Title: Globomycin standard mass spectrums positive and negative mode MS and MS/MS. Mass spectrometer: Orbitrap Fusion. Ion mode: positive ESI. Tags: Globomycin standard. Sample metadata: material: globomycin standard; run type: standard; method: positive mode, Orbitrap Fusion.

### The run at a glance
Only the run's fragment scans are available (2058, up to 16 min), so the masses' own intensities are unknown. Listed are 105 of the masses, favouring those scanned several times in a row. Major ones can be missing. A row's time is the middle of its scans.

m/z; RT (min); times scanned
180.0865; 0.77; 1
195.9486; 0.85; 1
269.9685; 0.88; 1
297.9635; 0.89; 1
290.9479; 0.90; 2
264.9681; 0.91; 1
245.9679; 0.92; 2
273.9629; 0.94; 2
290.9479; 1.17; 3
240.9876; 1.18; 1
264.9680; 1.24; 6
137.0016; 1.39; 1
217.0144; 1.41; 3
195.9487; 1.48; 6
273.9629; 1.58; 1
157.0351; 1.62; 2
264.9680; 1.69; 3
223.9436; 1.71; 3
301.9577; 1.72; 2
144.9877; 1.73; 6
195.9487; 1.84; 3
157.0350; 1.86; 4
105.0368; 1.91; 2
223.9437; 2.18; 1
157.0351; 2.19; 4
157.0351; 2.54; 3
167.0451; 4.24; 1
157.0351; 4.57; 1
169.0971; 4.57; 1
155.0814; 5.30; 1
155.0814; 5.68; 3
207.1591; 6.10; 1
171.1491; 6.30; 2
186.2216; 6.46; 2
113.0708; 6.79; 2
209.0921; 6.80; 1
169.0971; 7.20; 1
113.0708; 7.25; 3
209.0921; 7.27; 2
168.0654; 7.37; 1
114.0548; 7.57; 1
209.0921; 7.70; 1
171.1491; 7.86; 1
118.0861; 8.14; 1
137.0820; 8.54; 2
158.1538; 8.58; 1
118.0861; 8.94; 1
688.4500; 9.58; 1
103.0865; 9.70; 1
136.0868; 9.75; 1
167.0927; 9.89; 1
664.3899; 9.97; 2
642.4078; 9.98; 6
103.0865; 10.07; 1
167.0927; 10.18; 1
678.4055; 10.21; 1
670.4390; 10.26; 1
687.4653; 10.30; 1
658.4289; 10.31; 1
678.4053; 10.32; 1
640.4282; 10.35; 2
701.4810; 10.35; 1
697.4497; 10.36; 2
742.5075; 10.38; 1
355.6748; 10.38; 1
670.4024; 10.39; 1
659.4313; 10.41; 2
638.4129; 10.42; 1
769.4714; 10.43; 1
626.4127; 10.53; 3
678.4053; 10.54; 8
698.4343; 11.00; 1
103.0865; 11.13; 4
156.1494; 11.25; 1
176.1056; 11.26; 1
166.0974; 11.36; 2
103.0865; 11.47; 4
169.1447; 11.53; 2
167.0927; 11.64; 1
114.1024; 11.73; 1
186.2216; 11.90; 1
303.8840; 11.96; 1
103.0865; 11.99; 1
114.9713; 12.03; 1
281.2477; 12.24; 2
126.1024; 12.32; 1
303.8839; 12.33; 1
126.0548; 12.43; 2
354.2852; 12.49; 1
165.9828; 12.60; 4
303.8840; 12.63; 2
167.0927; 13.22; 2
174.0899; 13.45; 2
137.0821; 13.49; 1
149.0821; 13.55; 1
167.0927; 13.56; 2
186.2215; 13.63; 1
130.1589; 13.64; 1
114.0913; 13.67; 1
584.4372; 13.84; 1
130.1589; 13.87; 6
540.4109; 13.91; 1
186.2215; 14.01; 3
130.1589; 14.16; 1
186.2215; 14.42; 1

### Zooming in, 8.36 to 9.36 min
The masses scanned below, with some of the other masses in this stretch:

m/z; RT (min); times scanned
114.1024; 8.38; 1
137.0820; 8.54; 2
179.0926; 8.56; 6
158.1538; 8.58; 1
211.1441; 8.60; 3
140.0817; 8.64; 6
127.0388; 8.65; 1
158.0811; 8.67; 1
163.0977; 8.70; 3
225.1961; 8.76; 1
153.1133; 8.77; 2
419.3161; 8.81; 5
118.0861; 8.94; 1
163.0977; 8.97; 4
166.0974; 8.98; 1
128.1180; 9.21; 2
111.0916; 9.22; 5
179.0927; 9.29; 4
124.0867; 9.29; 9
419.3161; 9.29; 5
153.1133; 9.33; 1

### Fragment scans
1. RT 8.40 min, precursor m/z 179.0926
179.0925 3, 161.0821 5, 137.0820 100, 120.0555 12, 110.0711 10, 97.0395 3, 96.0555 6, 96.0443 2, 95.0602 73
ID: Ion formula C8H11N4O+; adduct and structure open.
Peak assignments: m/z 95.0602 C5H7N2+ (C3H4N2O lost) | m/z 96.0555 C4H6N3+ (C4H5NO lost) | m/z 110.0711 C5H8N3+ (C3H3NO lost) | m/z 120.0555 C6H6N3+ (C2H5NO lost) | m/z 137.0820 C6H9N4+ (C2H2O lost) | m/z 161.0821 C8H9N4+ (H2O lost) | m/z 179.0925 precursor

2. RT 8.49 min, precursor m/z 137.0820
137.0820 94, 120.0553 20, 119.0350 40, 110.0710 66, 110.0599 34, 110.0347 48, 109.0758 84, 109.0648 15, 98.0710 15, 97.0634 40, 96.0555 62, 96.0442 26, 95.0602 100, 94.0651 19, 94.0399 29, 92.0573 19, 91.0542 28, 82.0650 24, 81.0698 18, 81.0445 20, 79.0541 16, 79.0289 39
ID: Ion formula C6H9N4+; adduct and structure open.
Peak assignments: m/z 79.0289 C4H3N2+ (C2H6N2 lost) | m/z 81.0445 C4H5N2+ (C2H4N2 lost) | m/z 82.0650 C5H8N+ (CHN3 lost) | m/z 94.0399 C4H4N3+ (C2H5N lost) | m/z 95.0602 C5H7N2+ (CH2N2 lost) | m/z 96.0555 C4H6N3+ (C2H3N lost) | m/z 98.0710 C4H8N3+ (C2HN lost) | m/z 110.0710 C5H8N3+ (HCN lost) | m/z 120.0553 C6H6N3+ (NH3 lost) | m/z 137.0820 precursor

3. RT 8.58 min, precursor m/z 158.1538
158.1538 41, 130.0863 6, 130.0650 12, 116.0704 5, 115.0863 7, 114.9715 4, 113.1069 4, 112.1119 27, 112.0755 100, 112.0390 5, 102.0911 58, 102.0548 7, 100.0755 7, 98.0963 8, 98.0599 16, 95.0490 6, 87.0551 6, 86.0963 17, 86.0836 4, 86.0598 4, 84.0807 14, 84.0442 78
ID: C9H20NO+; most likely C9H19NO as [M+H]+. No structure assigned.

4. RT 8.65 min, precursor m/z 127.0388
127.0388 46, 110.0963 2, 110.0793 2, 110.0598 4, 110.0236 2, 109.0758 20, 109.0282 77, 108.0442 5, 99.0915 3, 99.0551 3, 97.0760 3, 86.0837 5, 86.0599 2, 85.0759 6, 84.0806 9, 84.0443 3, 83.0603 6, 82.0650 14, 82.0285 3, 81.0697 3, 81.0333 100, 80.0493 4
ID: Best ion formula, uncertain: C6H7O3+. This spectrum alone may not be enough to confirm it.
Peak assignments: m/z 81.0333 C5H5O+ (CH2O2 lost) | m/z 109.0282 C6H5O2+ (H2O lost) | m/z 127.0388 precursor

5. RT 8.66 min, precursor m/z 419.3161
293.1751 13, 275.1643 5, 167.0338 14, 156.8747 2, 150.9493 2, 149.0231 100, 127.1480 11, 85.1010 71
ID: Ion formula C26H43O4+; adduct and structure open. Likely class: Benzene and substituted derivatives.
Peak assignments: m/z 85.1010 C6H13+ | m/z 127.1480 C9H19+ | m/z 149.0231 C8H5O3+ | m/z 167.0338 C8H7O4+ | m/z 275.1643 C17H23O3+ (C9H20O lost) | m/z 293.1751 C17H25O4+ (C9H18 lost)

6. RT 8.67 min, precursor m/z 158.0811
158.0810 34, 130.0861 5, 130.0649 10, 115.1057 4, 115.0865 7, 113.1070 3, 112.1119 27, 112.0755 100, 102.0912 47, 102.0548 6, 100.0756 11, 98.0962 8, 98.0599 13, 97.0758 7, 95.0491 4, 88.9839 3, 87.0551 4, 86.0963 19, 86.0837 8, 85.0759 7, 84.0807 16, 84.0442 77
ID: Ion formula C7H12NO3+; adduct and structure open.
Peak assignments: m/z 84.0442 C4H6NO+ (C3H6O2 lost) | m/z 84.0807 C5H10N+ (C2H2O3 lost) | m/z 86.0963 C5H12N+ (C2O3 lost) | m/z 98.0599 C5H8NO+ (C2H4O2 lost) | m/z 100.0756 C5H10NO+ (C2H2O2 lost) | m/z 102.0548 C4H8NO2+ (C3H4O lost) | m/z 102.0912 C5H12NO+ (C2O2 lost) | m/z 112.0755 C6H10NO+ (CH2O2 lost) | m/z 130.0861 C6H12NO2+ (CO lost) | m/z 158.0810 precursor
Possible structures (probability): 2-(ethylamino)pentanedioic acid, CCNC(CCC(=O)O)C(=O)O as [M+H-H2O]+: 0.10 | 1-ethyl-5-oxopyrrolidine-2-carboxylic acid, CCN1C(=O)CCC1C(=O)O as [M+H]+: 0.06 | none of these: 0.84

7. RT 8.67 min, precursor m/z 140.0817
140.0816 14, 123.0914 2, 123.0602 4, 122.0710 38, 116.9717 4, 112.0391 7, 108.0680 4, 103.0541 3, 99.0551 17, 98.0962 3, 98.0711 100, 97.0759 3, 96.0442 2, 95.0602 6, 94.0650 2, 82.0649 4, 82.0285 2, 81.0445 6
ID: Ion formula C6H10N3O+; adduct and structure open.
Peak assignments: m/z 81.0445 C4H5N2+ (C2H5NO lost) | m/z 82.0649 C5H8N+ (CH2N2O lost) | m/z 95.0602 C5H7N2+ (CH3NO lost) | m/z 98.0711 C4H8N3+ (C2H2O lost) | m/z 99.0551 C4H7N2O+ (C2H3N lost) | m/z 122.0710 C6H8N3+ (H2O lost) | m/z 140.0816 precursor

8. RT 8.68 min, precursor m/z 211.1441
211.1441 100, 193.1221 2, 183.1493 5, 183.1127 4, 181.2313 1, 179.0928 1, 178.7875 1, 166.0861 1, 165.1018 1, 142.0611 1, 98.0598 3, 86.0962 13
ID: Ion formula C11H19N2O2+; adduct and structure open.
Peak assignments: m/z 86.0962 C5H12N+ (C6H7NO2 lost) | m/z 98.0598 C5H8NO+ (C6H11NO lost) | m/z 165.1018 C9H13N2O+ (C2H6O lost) | m/z 166.0861 C9H12NO2+ (C2H7N lost) | m/z 183.1127 C9H15N2O2+ (C2H4 lost) | m/z 183.1493 C10H19N2O+ (CO lost) | m/z 211.1441 precursor

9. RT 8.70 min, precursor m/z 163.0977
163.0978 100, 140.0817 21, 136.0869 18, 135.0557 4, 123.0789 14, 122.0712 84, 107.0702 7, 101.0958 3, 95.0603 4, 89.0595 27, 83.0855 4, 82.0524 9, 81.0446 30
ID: Ion formula C8H11N4+; adduct and structure open.
Peak assignments: m/z 81.0446 C4H5N2+ (C4H6N2 lost) | m/z 95.0603 C5H7N2+ (C3H4N2 lost) | m/z 122.0712 C6H8N3+ (C2H3N lost) | m/z 123.0789 C6H9N3+• | m/z 136.0869 C7H10N3+ (HCN lost) | m/z 163.0978 precursor

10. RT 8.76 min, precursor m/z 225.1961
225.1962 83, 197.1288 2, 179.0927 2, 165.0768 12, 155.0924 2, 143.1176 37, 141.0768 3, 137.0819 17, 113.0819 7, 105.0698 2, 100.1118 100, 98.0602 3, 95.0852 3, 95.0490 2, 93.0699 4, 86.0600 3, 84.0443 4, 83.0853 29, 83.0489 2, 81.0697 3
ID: [M+H]+ of C13H24N2O, probably Dicyclohexylurea, O=C(NC1CCCCC1)NC1CCCCC1.
Peak assignments: m/z 83.0853 C6H11+ (piece *C1CCCCC1) | m/z 84.0443 C4H6NO+ (C9H19N lost) | m/z 100.1118 C6H14N+ (piece *NC1CCCCC1) | m/z 143.1176 C7H15N2O+ (piece *NC(=O)NC1CCCCC1) | m/z 225.1962 precursor
Possible structures for C13H24N2O [M+H]+ (probability): Dicyclohexylurea, O=C(NC1CCCCC1)NC1CCCCC1: 0.83 | none of these: 0.17

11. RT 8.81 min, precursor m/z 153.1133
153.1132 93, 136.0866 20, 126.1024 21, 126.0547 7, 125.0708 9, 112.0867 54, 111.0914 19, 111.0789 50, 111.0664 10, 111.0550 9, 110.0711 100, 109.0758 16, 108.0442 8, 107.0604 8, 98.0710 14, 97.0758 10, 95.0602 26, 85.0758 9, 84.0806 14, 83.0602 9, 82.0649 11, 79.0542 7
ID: Ion formula C7H13N4+; adduct and structure open.
Peak assignments: m/z 82.0649 C5H8N+ (C2H5N3 lost) | m/z 83.0602 C4H7N2+ (C3H6N2 lost) | m/z 84.0806 C5H10N+ (C2H3N3 lost) | m/z 85.0758 C4H9N2+ (C3H4N2 lost) | m/z 95.0602 C5H7N2+ (C2H6N2 lost) | m/z 97.0758 C5H9N2+ (C2H4N2 lost) | m/z 98.0710 C4H8N3+ (C3H5N lost) | m/z 107.0604 C6H7N2+ (CH6N2 lost) | m/z 109.0758 C6H9N2+ (CH4N2 lost) | m/z 110.0711 C5H8N3+ (C2H5N lost) | m/z 111.0664 C4H7N4+ (C3H6 lost) | m/z 111.0914 C6H11N2+ (CH2N2 lost) | m/z 112.0867 C5H10N3+ (C2H3N lost) | m/z 126.1024 C6H12N3+ (HCN lost) | m/z 136.0866 C7H10N3+ (NH3 lost) | m/z 153.1132 precursor

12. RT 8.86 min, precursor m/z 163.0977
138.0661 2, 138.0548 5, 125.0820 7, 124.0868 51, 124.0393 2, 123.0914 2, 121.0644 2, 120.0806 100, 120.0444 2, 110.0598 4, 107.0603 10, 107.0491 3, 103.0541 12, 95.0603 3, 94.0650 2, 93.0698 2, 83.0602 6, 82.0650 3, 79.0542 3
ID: Ion formula C8H11N4+; adduct and structure open.

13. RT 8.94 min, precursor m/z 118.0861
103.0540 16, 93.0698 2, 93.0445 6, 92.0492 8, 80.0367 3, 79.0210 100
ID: Best ion formula, uncertain: C5H12NO2+. Some main peaks are unassigned, so the spectrum may be mixed.

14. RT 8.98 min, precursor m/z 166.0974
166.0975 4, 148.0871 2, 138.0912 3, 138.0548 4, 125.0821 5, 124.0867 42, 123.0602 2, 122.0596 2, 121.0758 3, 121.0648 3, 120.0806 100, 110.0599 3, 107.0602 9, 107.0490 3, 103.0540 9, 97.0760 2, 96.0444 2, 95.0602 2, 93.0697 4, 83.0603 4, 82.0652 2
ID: C8H12N3O+; most likely C8H11N3O as [M+H]+. No structure assigned.

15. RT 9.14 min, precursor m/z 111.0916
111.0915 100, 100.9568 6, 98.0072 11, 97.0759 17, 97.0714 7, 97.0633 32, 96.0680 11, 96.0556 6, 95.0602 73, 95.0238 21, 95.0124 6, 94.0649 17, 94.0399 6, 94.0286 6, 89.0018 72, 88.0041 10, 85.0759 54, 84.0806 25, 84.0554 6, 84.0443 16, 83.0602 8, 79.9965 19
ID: Best ion formula, uncertain: C6H11N2+.
Peak assignments: m/z 83.0602 C4H7N2+ (C2H4 lost) | m/z 84.0806 C5H10N+ (HCN lost) | m/z 85.0759 C4H9N2+ (C2H2 lost) | m/z 94.0649 C6H8N+ (NH3 lost) | m/z 95.0602 C5H7N2+ (CH4 lost) | m/z 97.0759 C5H9N2+ (CH2 lost) | m/z 111.0915 precursor

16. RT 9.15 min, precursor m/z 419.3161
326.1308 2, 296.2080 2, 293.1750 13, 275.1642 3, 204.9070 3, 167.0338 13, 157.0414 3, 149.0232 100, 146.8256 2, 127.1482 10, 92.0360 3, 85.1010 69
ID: Likely Diisononyl phthalate, CC(C)CCCCCCOC(=O)c1ccccc1C(=O)OCCCCCCC(C)C or a close isomer (C26H42O4, [M+H]+).
Peak assignments: m/z 85.1010 C6H13+ | m/z 127.1482 C9H19+ | m/z 149.0232 C8H5O3+ | m/z 167.0338 C8H7O4+ | m/z 293.1750 C17H25O4+ (C9H18 lost)
Possible structures for C26H42O4 [M+H]+ (probability): Diisononyl phthalate, CC(C)CCCCCCOC(=O)c1ccccc1C(=O)OCCCCCCC(C)C: 0.36 | Bis(3,5,5-trimethylhexyl) phthalate, CC(CCOC(=O)c1ccccc1C(=O)OCCC(C)CC(C)(C)C)CC(C)(C)C: 0.08 | none of these: 0.56

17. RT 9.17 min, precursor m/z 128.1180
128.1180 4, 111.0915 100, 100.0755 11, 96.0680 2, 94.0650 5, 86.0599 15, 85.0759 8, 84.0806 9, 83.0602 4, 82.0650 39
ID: C6H14N3+; most likely C6H13N3 as [M+H]+. No structure assigned.
Peak assignments: m/z 82.0650 C5H8N+ (CH6N2 lost) | m/z 83.0602 C4H7N2+ (C2H7N lost) | m/z 84.0806 C5H10N+ (CH4N2 lost) | m/z 85.0759 C4H9N2+ (C2H5N lost) | m/z 111.0915 C6H11N2+ (NH3 lost) | m/z 128.1180 precursor

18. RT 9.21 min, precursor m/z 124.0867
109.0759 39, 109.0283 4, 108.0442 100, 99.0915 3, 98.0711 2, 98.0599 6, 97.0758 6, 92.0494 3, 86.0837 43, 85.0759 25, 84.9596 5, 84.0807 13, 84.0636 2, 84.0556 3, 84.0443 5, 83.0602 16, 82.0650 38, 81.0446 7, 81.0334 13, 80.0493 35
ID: Ion formula C6H10N3+; adduct and structure open.

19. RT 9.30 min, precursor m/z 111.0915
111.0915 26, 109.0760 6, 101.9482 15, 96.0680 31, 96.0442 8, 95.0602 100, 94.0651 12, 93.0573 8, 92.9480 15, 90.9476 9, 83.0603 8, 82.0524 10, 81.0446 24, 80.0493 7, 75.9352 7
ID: Ion formula C6H11N2+; adduct and structure open.
Peak assignments: m/z 80.0493 C5H6N+ (CH5N lost) | m/z 81.0446 C4H5N2+ (C2H6 lost) | m/z 83.0603 C4H7N2+ (C2H4 lost) | m/z 94.0651 C6H8N+ (NH3 lost) | m/z 95.0602 C5H7N2+ (CH4 lost) | m/z 111.0915 precursor

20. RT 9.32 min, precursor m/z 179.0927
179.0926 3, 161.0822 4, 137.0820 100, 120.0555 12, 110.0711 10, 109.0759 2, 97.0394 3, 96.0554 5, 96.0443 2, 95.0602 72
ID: Ion formula C8H11N4O+; adduct and structure open.
Peak assignments: m/z 95.0602 C5H7N2+ (C3H4N2O lost) | m/z 96.0554 C4H6N3+ (C4H5NO lost) | m/z 110.0711 C5H8N3+ (C3H3NO lost) | m/z 120.0555 C6H6N3+ (C2H5NO lost) | m/z 137.0820 C6H9N4+ (C2H2O lost) | m/z 179.0926 precursor

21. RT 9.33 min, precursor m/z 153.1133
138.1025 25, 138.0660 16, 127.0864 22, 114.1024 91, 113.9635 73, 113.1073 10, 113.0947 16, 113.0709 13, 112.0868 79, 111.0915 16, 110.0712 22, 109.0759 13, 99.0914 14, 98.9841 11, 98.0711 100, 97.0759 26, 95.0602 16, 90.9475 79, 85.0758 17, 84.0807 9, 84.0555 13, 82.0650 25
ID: Ion formula C7H13N4+; adduct and structure open.
Peak assignments: m/z 82.0650 C5H8N+ (C2H5N3 lost) | m/z 84.0555 C3H6N3+ (C4H7N lost) | m/z 84.0807 C5H10N+ (C2H3N3 lost) | m/z 85.0758 C4H9N2+ (C3H4N2 lost) | m/z 95.0602 C5H7N2+ (C2H6N2 lost) | m/z 97.0759 C5H9N2+ (C2H4N2 lost) | m/z 98.0711 C4H8N3+ (C3H5N lost) | m/z 99.0914 C5H11N2+ (C2H2N2 lost) | m/z 109.0759 C6H9N2+ (CH4N2 lost) | m/z 110.0712 C5H8N3+ (C2H5N lost) | m/z 111.0915 C6H11N2+ (CH2N2 lost) | m/z 112.0868 C5H10N3+ (C2H3N lost) | m/z 113.1073 C6H13N2+ (CN2 lost) | m/z 114.1024 C5H12N3+ (C2HN lost)

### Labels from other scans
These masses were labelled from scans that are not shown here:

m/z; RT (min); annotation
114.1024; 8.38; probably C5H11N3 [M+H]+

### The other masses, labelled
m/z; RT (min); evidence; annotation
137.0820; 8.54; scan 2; C6H9N4+
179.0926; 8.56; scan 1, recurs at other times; C8H11N4O+ (perhaps background, or a peak's tail)
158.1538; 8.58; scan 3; probably C9H19NO [M+H]+
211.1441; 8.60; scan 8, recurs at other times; C11H19N2O2+ (perhaps background, or a peak's tail)
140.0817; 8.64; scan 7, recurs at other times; C6H10N3O+ (perhaps background, or a peak's tail)
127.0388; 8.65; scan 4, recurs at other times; tentatively C6H7O3+ (perhaps background, or a peak's tail)
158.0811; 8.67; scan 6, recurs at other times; C7H12NO3+ (perhaps background, or a peak's tail)
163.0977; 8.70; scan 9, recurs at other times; C8H11N4+ (perhaps background, or a peak's tail)
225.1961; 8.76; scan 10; likely Dicyclohexylurea, C13H24N2O [M+H]+, usually a lab contaminant
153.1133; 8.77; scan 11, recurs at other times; C7H13N4+ (perhaps background, or a peak's tail)
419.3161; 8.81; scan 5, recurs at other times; C26H43O4+ (perhaps background, or a peak's tail)
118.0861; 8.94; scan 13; tentatively C5H12NO2+ (the spectrum may be mixed)
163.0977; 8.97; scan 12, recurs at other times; probably C8H11N4+ (perhaps background, or a peak's tail)
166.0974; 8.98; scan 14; probably C8H11N3O [M+H]+
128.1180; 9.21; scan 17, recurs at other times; probably C6H13N3 [M+H]+ (perhaps background, or a peak's tail)
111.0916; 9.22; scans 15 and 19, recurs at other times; tentatively C6H11N2+ (perhaps background, or a peak's tail)
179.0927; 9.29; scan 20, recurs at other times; C8H11N4O+ (perhaps background, or a peak's tail)
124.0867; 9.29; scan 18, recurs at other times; probably C6H10N3+ (perhaps background, or a peak's tail)
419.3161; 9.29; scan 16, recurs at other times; likely Diisononyl phthalate or an isomer, C26H42O4 [M+H]+, usually a lab contaminant (perhaps background, or a peak's tail)
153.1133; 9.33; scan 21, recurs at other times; C7H13N4+ (perhaps background, or a peak's tail)